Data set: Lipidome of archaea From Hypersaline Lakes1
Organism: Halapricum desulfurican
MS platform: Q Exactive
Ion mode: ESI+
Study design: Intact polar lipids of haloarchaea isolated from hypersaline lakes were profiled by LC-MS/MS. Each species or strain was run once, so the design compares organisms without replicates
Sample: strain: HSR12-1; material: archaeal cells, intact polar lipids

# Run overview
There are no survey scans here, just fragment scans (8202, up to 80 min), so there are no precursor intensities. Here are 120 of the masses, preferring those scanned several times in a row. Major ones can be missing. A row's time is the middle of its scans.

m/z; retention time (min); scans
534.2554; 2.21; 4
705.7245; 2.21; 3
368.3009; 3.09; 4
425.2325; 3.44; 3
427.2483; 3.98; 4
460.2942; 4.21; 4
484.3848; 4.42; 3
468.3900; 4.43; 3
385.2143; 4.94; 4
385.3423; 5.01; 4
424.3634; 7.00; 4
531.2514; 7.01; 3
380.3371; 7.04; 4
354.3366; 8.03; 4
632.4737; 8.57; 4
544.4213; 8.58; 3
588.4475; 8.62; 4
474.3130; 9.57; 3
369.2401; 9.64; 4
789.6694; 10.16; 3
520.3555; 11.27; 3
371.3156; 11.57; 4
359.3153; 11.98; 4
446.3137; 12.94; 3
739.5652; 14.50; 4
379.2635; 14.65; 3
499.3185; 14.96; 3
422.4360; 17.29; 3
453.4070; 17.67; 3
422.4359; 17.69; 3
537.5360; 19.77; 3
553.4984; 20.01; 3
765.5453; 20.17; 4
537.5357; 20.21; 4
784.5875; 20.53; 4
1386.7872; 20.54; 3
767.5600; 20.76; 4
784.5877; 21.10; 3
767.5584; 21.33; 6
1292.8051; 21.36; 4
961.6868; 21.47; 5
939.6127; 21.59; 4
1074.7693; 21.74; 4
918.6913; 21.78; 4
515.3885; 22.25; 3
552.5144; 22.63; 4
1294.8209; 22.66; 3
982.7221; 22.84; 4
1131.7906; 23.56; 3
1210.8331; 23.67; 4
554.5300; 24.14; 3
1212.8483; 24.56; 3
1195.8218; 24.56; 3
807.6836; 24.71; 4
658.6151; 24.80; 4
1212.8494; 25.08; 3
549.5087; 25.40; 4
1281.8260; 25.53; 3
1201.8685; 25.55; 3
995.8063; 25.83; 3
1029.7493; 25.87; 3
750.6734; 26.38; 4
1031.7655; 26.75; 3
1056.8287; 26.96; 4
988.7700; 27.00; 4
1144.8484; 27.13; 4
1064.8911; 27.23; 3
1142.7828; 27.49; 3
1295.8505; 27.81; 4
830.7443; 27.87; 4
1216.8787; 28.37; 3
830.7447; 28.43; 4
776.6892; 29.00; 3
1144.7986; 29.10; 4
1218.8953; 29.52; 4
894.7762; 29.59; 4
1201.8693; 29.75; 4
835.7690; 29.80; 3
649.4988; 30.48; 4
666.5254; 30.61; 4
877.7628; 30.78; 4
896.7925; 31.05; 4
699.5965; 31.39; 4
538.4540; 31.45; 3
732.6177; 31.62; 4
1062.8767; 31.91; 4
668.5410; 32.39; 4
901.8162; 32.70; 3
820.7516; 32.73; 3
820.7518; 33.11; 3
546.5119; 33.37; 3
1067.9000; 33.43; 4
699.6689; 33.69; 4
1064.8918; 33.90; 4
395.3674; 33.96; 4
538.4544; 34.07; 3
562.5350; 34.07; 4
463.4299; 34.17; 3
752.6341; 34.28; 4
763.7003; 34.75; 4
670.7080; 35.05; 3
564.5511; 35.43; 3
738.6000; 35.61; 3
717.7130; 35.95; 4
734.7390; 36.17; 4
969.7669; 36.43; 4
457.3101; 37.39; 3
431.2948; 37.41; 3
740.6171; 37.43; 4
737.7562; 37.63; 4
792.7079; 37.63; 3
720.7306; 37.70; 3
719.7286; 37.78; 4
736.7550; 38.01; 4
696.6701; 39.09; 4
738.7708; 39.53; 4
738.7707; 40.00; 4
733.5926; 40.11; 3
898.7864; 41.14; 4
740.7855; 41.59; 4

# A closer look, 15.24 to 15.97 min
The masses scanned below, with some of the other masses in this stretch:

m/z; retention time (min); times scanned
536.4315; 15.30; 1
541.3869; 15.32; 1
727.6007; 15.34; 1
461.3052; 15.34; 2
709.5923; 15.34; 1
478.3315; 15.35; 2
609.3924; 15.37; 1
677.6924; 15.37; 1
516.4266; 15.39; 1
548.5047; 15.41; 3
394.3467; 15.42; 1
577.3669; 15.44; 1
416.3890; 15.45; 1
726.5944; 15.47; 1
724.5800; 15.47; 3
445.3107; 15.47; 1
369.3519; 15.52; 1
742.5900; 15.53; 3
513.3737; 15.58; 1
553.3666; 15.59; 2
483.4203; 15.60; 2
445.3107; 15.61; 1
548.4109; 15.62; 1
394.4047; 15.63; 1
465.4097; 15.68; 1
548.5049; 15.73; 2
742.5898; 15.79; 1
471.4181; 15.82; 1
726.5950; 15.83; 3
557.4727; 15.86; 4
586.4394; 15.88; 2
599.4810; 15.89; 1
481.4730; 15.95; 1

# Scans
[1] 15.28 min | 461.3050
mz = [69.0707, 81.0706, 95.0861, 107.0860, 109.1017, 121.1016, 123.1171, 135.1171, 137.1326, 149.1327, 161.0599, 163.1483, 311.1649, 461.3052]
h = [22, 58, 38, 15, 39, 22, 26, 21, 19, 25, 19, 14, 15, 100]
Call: Tentative composition C31H41O3+. Another ion of the same compound would help confirm this.
Peak assignments: 69.0707: C5H9+; 81.0706: C6H9+; 95.0861: C7H11+; 107.0860: C8H11+; 109.1017: C8H13+; 121.1016: C9H13+; 123.1171: C9H15+; 135.1171: C10H15+; 137.1326: C10H17+; 149.1327: C11H17+; 161.0599: C10H9O2+; 163.1483: C12H19+; 311.1649: C20H23O3+ (C11H18 lost); 461.3052: C31H41O3+ (precursor)

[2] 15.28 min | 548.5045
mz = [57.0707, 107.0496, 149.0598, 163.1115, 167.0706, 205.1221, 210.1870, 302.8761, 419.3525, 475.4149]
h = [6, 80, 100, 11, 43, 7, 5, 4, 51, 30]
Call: [M+NH4]+ of C35H62O3; probably Irganox 1076, CCCCCCCCCCCCCCCCCCOC(=O)CCc1cc(C(C)(C)C)c(O)c(C(C)(C)C)c1 or a near isomer. Likely class: Fatty Acyls.
Peak assignments: 57.0707: C4H9+; 107.0496: C7H7O+; 149.0598: C9H9O2+; 167.0706: C9H11O3+; 210.1870: C13H24NO+

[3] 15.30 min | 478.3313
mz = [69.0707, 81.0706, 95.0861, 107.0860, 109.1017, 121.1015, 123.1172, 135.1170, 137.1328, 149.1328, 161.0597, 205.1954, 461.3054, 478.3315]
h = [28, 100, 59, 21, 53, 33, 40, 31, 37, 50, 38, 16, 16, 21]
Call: Tentatively 2,3-epoxymenatetrenone, CC(C)=CCCC(C)=CCCC(C)=CCCC(C)=CCC12OC1(C)C(=O)c1ccccc1C2=O (C31H40O3, [M+NH4]+).
Chance of each structure for C31H40O3 [M+NH4]+: 2,3-epoxymenatetrenone, CC(C)=CCCC(C)=CCCC(C)=CCCC(C)=CCC12OC1(C)C(=O)c1ccccc1C2=O, p=61%; not listed, p=39%
Peak assignments: 69.0707: C5H9+; 81.0706: C6H9+; 95.0861: C7H11+; 107.0860: C8H11+; 109.1017: C8H13+; 121.1015: C9H13+; 123.1172: C9H15+; 135.1170: C10H15+; 137.1328: C10H17+; 149.1328: C11H17+; 161.0597: C10H9O2+; 205.1954: C15H25+; 478.3315: C31H44NO3+ (precursor)

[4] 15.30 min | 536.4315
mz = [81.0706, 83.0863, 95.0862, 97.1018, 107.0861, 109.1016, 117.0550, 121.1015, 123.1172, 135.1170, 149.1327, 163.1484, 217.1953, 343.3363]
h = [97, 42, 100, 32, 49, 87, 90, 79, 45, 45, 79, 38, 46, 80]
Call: C32H58NO5+; most likely C32H54O5 as [M+NH4]+. No structure assigned.
Peak assignments: 81.0706: C6H9+; 83.0863: C6H11+; 95.0862: C7H11+; 97.1018: C7H13+; 107.0861: C8H11+; 109.1016: C8H13+; 117.0550: C5H9O3+; 121.1015: C9H13+; 123.1172: C9H15+; 135.1170: C10H15+; 149.1327: C11H17+; 163.1484: C12H19+; 217.1953: C16H25+

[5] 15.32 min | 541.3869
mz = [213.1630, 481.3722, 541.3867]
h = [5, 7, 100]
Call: Comes out with scan 4, and the two masses fit one molecule, C32H54O5, as [M+NH4]+ there and [M+Na]+ here. That would make the ion C32H54NaO5+.

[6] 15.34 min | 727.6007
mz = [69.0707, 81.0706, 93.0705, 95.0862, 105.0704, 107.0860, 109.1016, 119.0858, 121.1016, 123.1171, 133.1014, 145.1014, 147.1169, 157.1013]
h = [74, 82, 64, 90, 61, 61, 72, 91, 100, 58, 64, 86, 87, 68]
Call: Tentative composition C50H79O3+.
Chance of each structure for C50H78O3 [M+H]+: CC(C)=CCC(CCC(C)=CC=CC(C)=CC=CC(C)=CC=CC=C(C)C=CC=C(C)C=CC=C(C)CCC(CCC(C)(C)O)C(C)(C)O)C(C)(C)O (in silico), p=17%; not listed, p=83%
Peak assignments: 69.0707: C5H9+; 81.0706: C6H9+; 93.0705: C7H9+; 95.0862: C7H11+; 105.0704: C8H9+; 107.0860: C8H11+; 109.1016: C8H13+; 119.0858: C9H11+; 121.1016: C9H13+; 123.1171: C9H15+; 133.1014: C10H13+; 145.1014: C11H13+; 147.1169: C11H15+; 157.1013: C12H13+

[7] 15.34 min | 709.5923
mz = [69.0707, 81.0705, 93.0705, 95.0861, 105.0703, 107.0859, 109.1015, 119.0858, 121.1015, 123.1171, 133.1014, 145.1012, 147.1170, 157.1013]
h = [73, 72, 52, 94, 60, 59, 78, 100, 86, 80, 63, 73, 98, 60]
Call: By mass alone: 133.1014 C10H13+, 123.1171 C9H15+, 121.1015 C9H13+, 119.0858 C9H11+, 109.1015 C8H13+, 107.0859 C8H11+, 105.0703 C8H9+, 95.0861 C7H11+, 93.0705 C7H9+, 81.0705 C6H9+. No formula scored well. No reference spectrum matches.

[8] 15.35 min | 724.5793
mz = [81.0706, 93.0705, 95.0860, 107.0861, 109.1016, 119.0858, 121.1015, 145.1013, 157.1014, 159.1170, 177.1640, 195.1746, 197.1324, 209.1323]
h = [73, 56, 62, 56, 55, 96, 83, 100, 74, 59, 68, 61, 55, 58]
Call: By mass alone: 121.1015 C9H13+, 119.0858 C9H11+, 109.1016 C8H13+, 107.0861 C8H11+, 95.0860 C7H11+, 93.0705 C7H9+, 81.0706 C6H9+. No formula scored well. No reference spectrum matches.

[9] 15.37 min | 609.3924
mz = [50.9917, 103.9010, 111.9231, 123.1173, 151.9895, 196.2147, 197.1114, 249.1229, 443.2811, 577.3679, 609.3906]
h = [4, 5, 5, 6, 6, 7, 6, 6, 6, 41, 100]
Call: Losses from the precursor: CH4O to 577.3679. By mass alone: 123.1173 C9H15+. No formula scored well. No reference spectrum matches.

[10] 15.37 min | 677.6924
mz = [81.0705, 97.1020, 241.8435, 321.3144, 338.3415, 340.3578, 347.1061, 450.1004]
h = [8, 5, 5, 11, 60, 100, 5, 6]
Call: Tentative composition C44H89N2O2+.

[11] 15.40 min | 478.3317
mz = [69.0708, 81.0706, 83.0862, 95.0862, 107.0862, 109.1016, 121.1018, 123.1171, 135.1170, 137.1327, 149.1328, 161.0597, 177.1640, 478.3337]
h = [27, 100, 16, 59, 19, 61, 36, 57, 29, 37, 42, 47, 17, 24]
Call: Tentatively 2,3-epoxymenatetrenone, CC(C)=CCCC(C)=CCCC(C)=CCCC(C)=CCC12OC1(C)C(=O)c1ccccc1C2=O (C31H40O3, [M+NH4]+).
Chance of each structure for C31H40O3 [M+NH4]+: 2,3-epoxymenatetrenone, CC(C)=CCCC(C)=CCCC(C)=CCCC(C)=CCC12OC1(C)C(=O)c1ccccc1C2=O, p=61%; not listed, p=39%
Peak assignments: 69.0708: C5H9+; 81.0706: C6H9+; 83.0862: C6H11+; 95.0862: C7H11+; 107.0862: C8H11+; 109.1016: C8H13+; 121.1018: C9H13+; 123.1171: C9H15+; 135.1170: C10H15+; 137.1327: C10H17+; 149.1328: C11H17+; 161.0597: C10H9O2+; 177.1640: C13H21+; 478.3337: C31H44NO3+ (precursor)

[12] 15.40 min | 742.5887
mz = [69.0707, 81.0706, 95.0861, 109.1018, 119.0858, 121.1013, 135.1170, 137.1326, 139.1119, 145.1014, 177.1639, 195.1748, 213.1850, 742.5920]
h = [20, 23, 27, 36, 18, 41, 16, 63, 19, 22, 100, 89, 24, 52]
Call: By mass alone: 145.1014 C11H13+, 139.1119 C9H15O+, 121.1013 C9H13+, 119.0858 C9H11+, 109.1018 C8H13+, 95.0861 C7H11+, 81.0706 C6H9+, 69.0707 C5H9+. No formula scored well. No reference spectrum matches.

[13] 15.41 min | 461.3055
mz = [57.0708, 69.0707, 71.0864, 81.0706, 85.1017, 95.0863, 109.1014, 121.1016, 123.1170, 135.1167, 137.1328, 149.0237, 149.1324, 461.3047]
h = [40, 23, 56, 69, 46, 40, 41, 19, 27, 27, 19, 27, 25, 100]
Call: Tentative composition C31H41O3+. Another ion of the same compound would help confirm this.
Peak assignments: 57.0708: C4H9+; 69.0707: C5H9+; 71.0864: C5H11+; 81.0706: C6H9+; 85.1017: C6H13+; 95.0863: C7H11+; 109.1014: C8H13+; 121.1016: C9H13+; 123.1170: C9H15+; 135.1167: C10H15+; 137.1328: C10H17+; 149.0237: C8H5O3+; 149.1324: C11H17+; 461.3047: C31H41O3+ (precursor)

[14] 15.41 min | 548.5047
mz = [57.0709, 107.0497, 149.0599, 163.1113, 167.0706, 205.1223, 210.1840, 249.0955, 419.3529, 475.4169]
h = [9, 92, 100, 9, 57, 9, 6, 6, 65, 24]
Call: [M+NH4]+ of C35H62O3; probably Irganox 1076, CCCCCCCCCCCCCCCCCCOC(=O)CCc1cc(C(C)(C)C)c(O)c(C(C)(C)C)c1 or a near isomer. Likely class: Fatty Acyls.
Peak assignments: 57.0709: C4H9+; 107.0497: C7H7O+; 149.0599: C9H9O2+; 167.0706: C9H11O3+; 205.1223: C13H17O2+; 419.3529: C27H47O3+ (C8H19N lost); 475.4169: C31H55O3+ (C4H11N lost)

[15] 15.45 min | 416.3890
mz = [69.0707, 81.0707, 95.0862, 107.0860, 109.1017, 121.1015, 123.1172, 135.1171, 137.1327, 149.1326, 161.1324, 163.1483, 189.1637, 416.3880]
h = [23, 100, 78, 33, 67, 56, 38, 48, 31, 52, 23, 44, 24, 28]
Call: The ion is C28H50NO+.
Peak assignments: 69.0707: C5H9+; 81.0707: C6H9+; 95.0862: C7H11+; 107.0860: C8H11+; 109.1017: C8H13+; 121.1015: C9H13+; 123.1172: C9H15+; 135.1171: C10H15+; 137.1327: C10H17+; 149.1326: C11H17+; 161.1324: C12H17+; 163.1483: C12H19+; 189.1637: C14H21+; 416.3880: C28H50NO+ (precursor)

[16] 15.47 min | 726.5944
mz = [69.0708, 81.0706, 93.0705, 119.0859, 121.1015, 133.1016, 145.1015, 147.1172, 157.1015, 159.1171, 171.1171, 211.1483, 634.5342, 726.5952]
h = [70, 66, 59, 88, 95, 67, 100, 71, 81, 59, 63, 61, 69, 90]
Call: By mass alone: 157.1015 C12H13+, 147.1172 C11H15+, 145.1015 C11H13+, 133.1016 C10H13+, 121.1015 C9H13+, 119.0859 C9H11+, 93.0705 C7H9+, 81.0706 C6H9+. No formula scored well. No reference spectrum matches.

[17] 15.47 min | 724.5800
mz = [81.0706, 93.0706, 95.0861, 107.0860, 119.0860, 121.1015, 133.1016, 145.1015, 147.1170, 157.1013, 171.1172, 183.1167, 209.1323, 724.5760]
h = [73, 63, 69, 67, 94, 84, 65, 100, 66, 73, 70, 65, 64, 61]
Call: By mass alone: 171.1172 C13H15+, 145.1015 C11H13+, 133.1016 C10H13+, 121.1015 C9H13+, 119.0860 C9H11+, 107.0860 C8H11+, 95.0861 C7H11+, 93.0706 C7H9+, 81.0706 C6H9+. No formula scored well. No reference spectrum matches.

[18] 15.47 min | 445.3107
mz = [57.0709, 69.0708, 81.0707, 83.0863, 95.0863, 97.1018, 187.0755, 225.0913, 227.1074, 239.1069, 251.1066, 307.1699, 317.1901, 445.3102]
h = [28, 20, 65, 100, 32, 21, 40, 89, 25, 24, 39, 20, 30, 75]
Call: Tentatively Menaquinone-4, CC(C)=CCCC(C)=CCCC(C)=CCCC(C)=CCC1=C(C)C(=O)c2ccccc2C1=O or a related isomer (C31H40O2, [M+H]+). Likely class: Prenol lipids.
Chance of each structure: Menaquinone-4, CC(C)=CCCC(C)=CCCC(C)=CCCC(C)=CCC1=C(C)C(=O)c2ccccc2C1=O as [M+H]+, p=34%; CC(C)=CCCC(C)=CCCC(C)=CCCC1(C)C=Cc2c(C)c(O)c3ccccc3c2O1 as [M+H]+, p=27%; CC(C)=CCCC(C)=CCCC(C)=CCCC(C)(O)C=Cc1c(C)c(O)c2ccccc2c1O as [M+H-H2O]+, p=5%; not listed, p=34%
Peak assignments: 57.0709: C4H9+; 69.0708: C5H9+; 81.0707: C6H9+; 83.0863: C6H11+; 95.0863: C7H11+; 97.1018: C7H13+; 187.0755: C12H11O2+; 225.0913: C15H13O2+; 227.1074: C15H15O2+; 239.1069: C16H15O2+; 307.1699: C21H23O2+ (C10H18 lost); 445.3102: C31H41O2+ (precursor)

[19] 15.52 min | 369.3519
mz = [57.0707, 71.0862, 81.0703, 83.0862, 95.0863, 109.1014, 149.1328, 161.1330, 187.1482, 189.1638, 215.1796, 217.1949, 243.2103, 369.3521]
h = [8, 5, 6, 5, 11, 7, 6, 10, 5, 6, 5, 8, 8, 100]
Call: The ion is C27H45+. Likely class: Steroids and steroid derivatives.
Peak assignments: 57.0707: C4H9+; 71.0862: C5H11+; 81.0703: C6H9+; 83.0862: C6H11+; 95.0863: C7H11+; 109.1014: C8H13+; 149.1328: C11H17+; 161.1330: C12H17+; 187.1482: C14H19+ (C13H26 lost); 189.1638: C14H21+ (C13H24 lost); 215.1796: C16H23+ (C11H22 lost); 369.3521: C27H45+ (precursor)

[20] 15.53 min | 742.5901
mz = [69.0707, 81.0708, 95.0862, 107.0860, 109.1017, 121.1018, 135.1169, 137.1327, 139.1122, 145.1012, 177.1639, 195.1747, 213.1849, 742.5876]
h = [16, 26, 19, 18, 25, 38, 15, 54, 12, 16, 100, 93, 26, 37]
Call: By mass alone: 139.1122 C9H15O+, 137.1327 C10H17+, 121.1018 C9H13+, 109.1017 C8H13+, 107.0860 C8H11+, 95.0862 C7H11+. No formula scored well. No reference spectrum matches.

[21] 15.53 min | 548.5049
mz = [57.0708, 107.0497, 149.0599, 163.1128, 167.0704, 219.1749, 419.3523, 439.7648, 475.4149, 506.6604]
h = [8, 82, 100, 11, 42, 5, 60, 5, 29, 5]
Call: [M+NH4]+ of C35H62O3; probably Irganox 1076, CCCCCCCCCCCCCCCCCCOC(=O)CCc1cc(C(C)(C)C)c(O)c(C(C)(C)C)c1 or a near isomer. Likely class: Fatty Acyls.
Peak assignments: 57.0708: C4H9+; 107.0497: C7H7O+; 149.0599: C9H9O2+; 163.1128: C11H15O+; 167.0704: C9H11O3+; 219.1749: C15H23O+

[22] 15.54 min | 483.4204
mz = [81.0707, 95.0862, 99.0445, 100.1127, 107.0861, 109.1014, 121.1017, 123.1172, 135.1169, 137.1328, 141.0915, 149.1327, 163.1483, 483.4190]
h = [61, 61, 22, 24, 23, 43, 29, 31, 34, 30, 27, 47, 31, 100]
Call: By mass alone: 141.0915 C8H13O2+, 137.1328 C10H17+, 123.1172 C9H15+, 121.1017 C9H13+, 109.1014 C8H13+, 107.0861 C8H11+, 100.1127 C6H14N+, 99.0445 C5H7O2+, 95.0862 C7H11+, 81.0707 C6H9+. No formula scored well. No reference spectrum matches.

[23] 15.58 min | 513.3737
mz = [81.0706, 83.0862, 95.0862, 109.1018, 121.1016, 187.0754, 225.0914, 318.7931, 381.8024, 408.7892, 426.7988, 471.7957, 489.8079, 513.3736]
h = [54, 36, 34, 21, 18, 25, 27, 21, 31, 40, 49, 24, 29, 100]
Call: Tentatively CC(C)=CCCC(C)=CCCC(C)=CCCC(C)=CCCC(C)=CCC1=C(C)C(=O)c2ccccc2C1=O or a related isomer (C36H48O2, [M+H]+). Likely class: Prenol lipids.
Chance of each structure for C36H48O2 [M+H]+: CC(C)=CCCC(C)=CCCC(C)=CCCC(C)=CCCC(C)=CCC1=C(C)C(=O)c2ccccc2C1=O, p=25%; not listed, p=75%
Peak assignments: 81.0706: C6H9+; 83.0862: C6H11+; 95.0862: C7H11+; 109.1018: C8H13+; 121.1016: C9H13+; 187.0754: C12H11O2+; 225.0914: C15H13O2+; 513.3736: C36H49O2+ (precursor)

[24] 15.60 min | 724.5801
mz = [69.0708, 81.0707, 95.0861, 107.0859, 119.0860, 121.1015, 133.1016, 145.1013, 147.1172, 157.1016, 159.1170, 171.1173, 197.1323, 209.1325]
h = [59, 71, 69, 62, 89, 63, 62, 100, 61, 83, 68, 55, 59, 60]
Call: By mass alone: 171.1173 C13H15+, 157.1016 C12H13+, 147.1172 C11H15+, 133.1016 C10H13+, 121.1015 C9H13+, 119.0860 C9H11+, 107.0859 C8H11+, 95.0861 C7H11+, 81.0707 C6H9+. No formula scored well. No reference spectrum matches.

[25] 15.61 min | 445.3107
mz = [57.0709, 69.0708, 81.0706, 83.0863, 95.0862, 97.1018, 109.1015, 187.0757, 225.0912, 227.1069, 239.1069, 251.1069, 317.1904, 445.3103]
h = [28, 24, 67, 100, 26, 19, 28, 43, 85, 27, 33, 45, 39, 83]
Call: Tentatively Menaquinone-4, CC(C)=CCCC(C)=CCCC(C)=CCCC(C)=CCC1=C(C)C(=O)c2ccccc2C1=O or a related isomer (C31H40O2, [M+H]+). Likely class: Prenol lipids.
Chance of each structure: Menaquinone-4, CC(C)=CCCC(C)=CCCC(C)=CCCC(C)=CCC1=C(C)C(=O)c2ccccc2C1=O as [M+H]+, p=34%; CC(C)=CCCC(C)=CCCC(C)=CCCC1(C)C=Cc2c(C)c(O)c3ccccc3c2O1 as [M+H]+, p=27%; CC(C)=CCCC(C)=CCCC(C)=CCCC(C)(O)C=Cc1c(C)c(O)c2ccccc2c1O as [M+H-H2O]+, p=5%; not listed, p=34%
Peak assignments: 57.0709: C4H9+; 69.0708: C5H9+; 81.0706: C6H9+; 83.0863: C6H11+; 95.0862: C7H11+; 97.1018: C7H13+; 109.1015: C8H13+; 187.0757: C12H11O2+; 225.0912: C15H13O2+; 227.1069: C15H15O2+; 239.1069: C16H15O2+; 251.1069: C17H15O2+ (C14H26 lost); 445.3103: C31H41O2+ (precursor)

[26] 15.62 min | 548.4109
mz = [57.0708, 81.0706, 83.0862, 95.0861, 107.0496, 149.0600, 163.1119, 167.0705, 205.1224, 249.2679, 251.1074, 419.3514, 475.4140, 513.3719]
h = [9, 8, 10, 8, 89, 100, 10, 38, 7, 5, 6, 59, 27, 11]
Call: By mass alone: 107.0496 C7H7O+, 95.0861 C7H11+, 83.0862 C6H11+, 81.0706 C6H9+. No formula scored well. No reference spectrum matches.

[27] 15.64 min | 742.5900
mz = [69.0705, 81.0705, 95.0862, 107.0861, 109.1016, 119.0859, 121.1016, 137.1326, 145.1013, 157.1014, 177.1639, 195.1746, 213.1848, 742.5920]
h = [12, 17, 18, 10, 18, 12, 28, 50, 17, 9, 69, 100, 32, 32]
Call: By mass alone: 157.1014 C12H13+, 121.1016 C9H13+, 119.0859 C9H11+, 109.1016 C8H13+, 107.0861 C8H11+, 95.0862 C7H11+, 81.0705 C6H9+, 69.0705 C5H9+. No formula scored well. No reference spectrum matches.

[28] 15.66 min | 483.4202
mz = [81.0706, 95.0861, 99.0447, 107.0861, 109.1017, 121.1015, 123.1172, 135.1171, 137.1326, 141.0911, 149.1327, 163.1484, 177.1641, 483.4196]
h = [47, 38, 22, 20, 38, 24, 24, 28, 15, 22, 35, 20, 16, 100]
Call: The ion is C33H55O2+. Likely class: Prenol lipids.
Peak assignments: 81.0706: C6H9+; 95.0861: C7H11+; 99.0447: C5H7O2+; 107.0861: C8H11+; 109.1017: C8H13+; 121.1015: C9H13+; 123.1172: C9H15+; 135.1171: C10H15+; 137.1326: C10H17+; 141.0911: C8H13O2+; 149.1327: C11H17+; 163.1484: C12H19+; 177.1641: C13H21+; 483.4196: C33H55O2+ (precursor)

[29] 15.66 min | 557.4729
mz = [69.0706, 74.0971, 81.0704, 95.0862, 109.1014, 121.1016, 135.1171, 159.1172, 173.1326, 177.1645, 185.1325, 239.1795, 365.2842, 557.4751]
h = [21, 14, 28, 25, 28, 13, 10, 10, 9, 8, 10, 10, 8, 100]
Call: By mass alone: 159.1172 C12H15+, 135.1171 C10H15+, 121.1016 C9H13+, 109.1014 C8H13+, 95.0862 C7H11+, 81.0704 C6H9+, 74.0971 C4H12N+, 69.0706 C5H9+. No formula scored well. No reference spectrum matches.

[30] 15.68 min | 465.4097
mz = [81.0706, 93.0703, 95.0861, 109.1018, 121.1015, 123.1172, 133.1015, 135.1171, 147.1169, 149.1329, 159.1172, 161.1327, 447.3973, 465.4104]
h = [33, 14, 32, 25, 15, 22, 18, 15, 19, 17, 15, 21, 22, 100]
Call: The ion is C33H53O+. Another ion of the same compound would help confirm this.
Peak assignments: 81.0706: C6H9+; 93.0703: C7H9+; 95.0861: C7H11+; 109.1018: C8H13+; 121.1015: C9H13+; 123.1172: C9H15+; 133.1015: C10H13+; 135.1171: C10H15+; 147.1169: C11H15+; 149.1329: C11H17+; 159.1172: C12H15+; 161.1327: C12H17+; 465.4104: C33H53O+ (precursor)

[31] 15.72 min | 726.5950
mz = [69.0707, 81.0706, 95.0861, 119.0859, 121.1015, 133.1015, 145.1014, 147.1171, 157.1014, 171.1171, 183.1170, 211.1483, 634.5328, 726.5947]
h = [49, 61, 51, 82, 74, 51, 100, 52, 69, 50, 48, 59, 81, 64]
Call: By mass alone: 147.1171 C11H15+, 145.1014 C11H13+, 133.1015 C10H13+, 121.1015 C9H13+, 119.0859 C9H11+, 95.0861 C7H11+, 81.0706 C6H9+, 69.0707 C5H9+. No formula scored well. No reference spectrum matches.

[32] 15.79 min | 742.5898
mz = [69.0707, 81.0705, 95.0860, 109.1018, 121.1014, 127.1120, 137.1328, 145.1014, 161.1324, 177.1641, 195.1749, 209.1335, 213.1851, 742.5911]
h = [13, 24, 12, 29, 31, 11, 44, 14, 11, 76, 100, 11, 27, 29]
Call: By mass alone: 145.1014 C11H13+, 137.1328 C10H17+, 127.1120 C8H15O+, 121.1014 C9H13+, 109.1018 C8H13+, 95.0860 C7H11+, 81.0705 C6H9+. No formula scored well. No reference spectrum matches.

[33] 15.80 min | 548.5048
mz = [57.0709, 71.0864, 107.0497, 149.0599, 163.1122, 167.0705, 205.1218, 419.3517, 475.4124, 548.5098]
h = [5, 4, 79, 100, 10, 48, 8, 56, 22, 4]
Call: [M+NH4]+ of C35H62O3; probably Irganox 1076, CCCCCCCCCCCCCCCCCCOC(=O)CCc1cc(C(C)(C)C)c(O)c(C(C)(C)C)c1 or a near isomer. Likely class: Fatty Acyls.
Peak assignments: 57.0709: C4H9+; 71.0864: C5H11+; 107.0497: C7H7O+; 149.0599: C9H9O2+; 163.1122: C11H15O+; 167.0705: C9H11O3+; 548.5098: C35H66NO3+ (precursor)

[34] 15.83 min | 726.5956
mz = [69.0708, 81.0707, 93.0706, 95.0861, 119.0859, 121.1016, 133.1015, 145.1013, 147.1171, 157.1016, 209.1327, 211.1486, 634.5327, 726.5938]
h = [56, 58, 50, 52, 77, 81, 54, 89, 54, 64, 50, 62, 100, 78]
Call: By mass alone: 157.1016 C12H13+, 147.1171 C11H15+, 133.1015 C10H13+, 121.1016 C9H13+, 119.0859 C9H11+, 95.0861 C7H11+, 93.0706 C7H9+, 81.0707 C6H9+. No formula scored well. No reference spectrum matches.

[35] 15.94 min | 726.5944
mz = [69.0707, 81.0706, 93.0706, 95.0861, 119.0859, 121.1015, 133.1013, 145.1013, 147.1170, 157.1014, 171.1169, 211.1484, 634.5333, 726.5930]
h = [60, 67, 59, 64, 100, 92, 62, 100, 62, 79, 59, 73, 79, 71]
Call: By mass alone: 121.1015 C9H13+, 119.0859 C9H11+, 95.0861 C7H11+, 93.0706 C7H9+, 81.0706 C6H9+. No formula scored well. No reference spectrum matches.

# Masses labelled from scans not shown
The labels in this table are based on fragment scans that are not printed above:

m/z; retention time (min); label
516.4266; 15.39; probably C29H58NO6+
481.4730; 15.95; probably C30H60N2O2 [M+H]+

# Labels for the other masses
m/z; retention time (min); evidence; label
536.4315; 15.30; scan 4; probably C32H54O5 [M+NH4]+
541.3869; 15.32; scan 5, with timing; probably [M+Na]+ of the molecule that gives 536.4315 (C32H54O5)
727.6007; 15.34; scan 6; tentatively C50H79O3+
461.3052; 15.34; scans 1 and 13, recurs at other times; tentatively C31H41O3+ (perhaps background, or a peak's tail)
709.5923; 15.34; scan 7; not assigned
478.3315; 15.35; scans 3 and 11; tentatively 2,3-epoxymenatetrenone, C31H40O3 [M+NH4]+
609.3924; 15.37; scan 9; not assigned
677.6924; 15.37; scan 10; tentatively C44H89N2O2+
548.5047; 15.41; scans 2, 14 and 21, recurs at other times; likely Irganox 1076 or an isomer, C35H62O3 [M+NH4]+, usually a lab contaminant (perhaps background, or a peak's tail)
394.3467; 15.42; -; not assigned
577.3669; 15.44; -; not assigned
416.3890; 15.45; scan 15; C28H50NO+
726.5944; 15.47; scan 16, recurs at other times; not assigned (perhaps background, or a peak's tail)
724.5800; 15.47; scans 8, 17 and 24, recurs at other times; not assigned (perhaps background, or a peak's tail)
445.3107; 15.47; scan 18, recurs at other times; tentatively Menaquinone-4 or an isomer, C31H40O2 [M+H]+ (perhaps background, or a peak's tail)
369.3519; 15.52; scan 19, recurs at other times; C27H45+ (perhaps background, or a peak's tail)
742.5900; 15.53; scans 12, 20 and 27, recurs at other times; not assigned (perhaps background, or a peak's tail)
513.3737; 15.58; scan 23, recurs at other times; tentatively CC(C)=CCCC(C)=CCCC(C)=CCCC(C)=CCCC(C)=CCC1=C(C)C(=O)c2ccccc2C1=O or an isomer, C36H48O2 [M+H]+ (perhaps background, or a peak's tail)
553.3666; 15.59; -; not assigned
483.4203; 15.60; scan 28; C33H55O2+
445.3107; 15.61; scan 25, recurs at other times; tentatively Menaquinone-4 or an isomer, C31H40O2 [M+H]+ (perhaps background, or a peak's tail)
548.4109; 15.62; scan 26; not assigned
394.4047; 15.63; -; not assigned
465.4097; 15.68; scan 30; probably C33H53O+
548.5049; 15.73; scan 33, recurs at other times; likely Irganox 1076 or an isomer, C35H62O3 [M+NH4]+, usually a lab contaminant (perhaps background, or a peak's tail)
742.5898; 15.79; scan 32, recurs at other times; not assigned (perhaps background, or a peak's tail)
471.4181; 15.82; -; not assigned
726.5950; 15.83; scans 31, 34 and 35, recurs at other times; not assigned (perhaps background, or a peak's tail)
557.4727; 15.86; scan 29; not assigned
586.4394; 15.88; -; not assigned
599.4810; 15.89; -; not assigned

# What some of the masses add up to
- At 15.30 min, 2 masses probably come from one molecule, C32H54O5: 536.4315 [M+NH4]+ and 541.3869 [M+Na]+.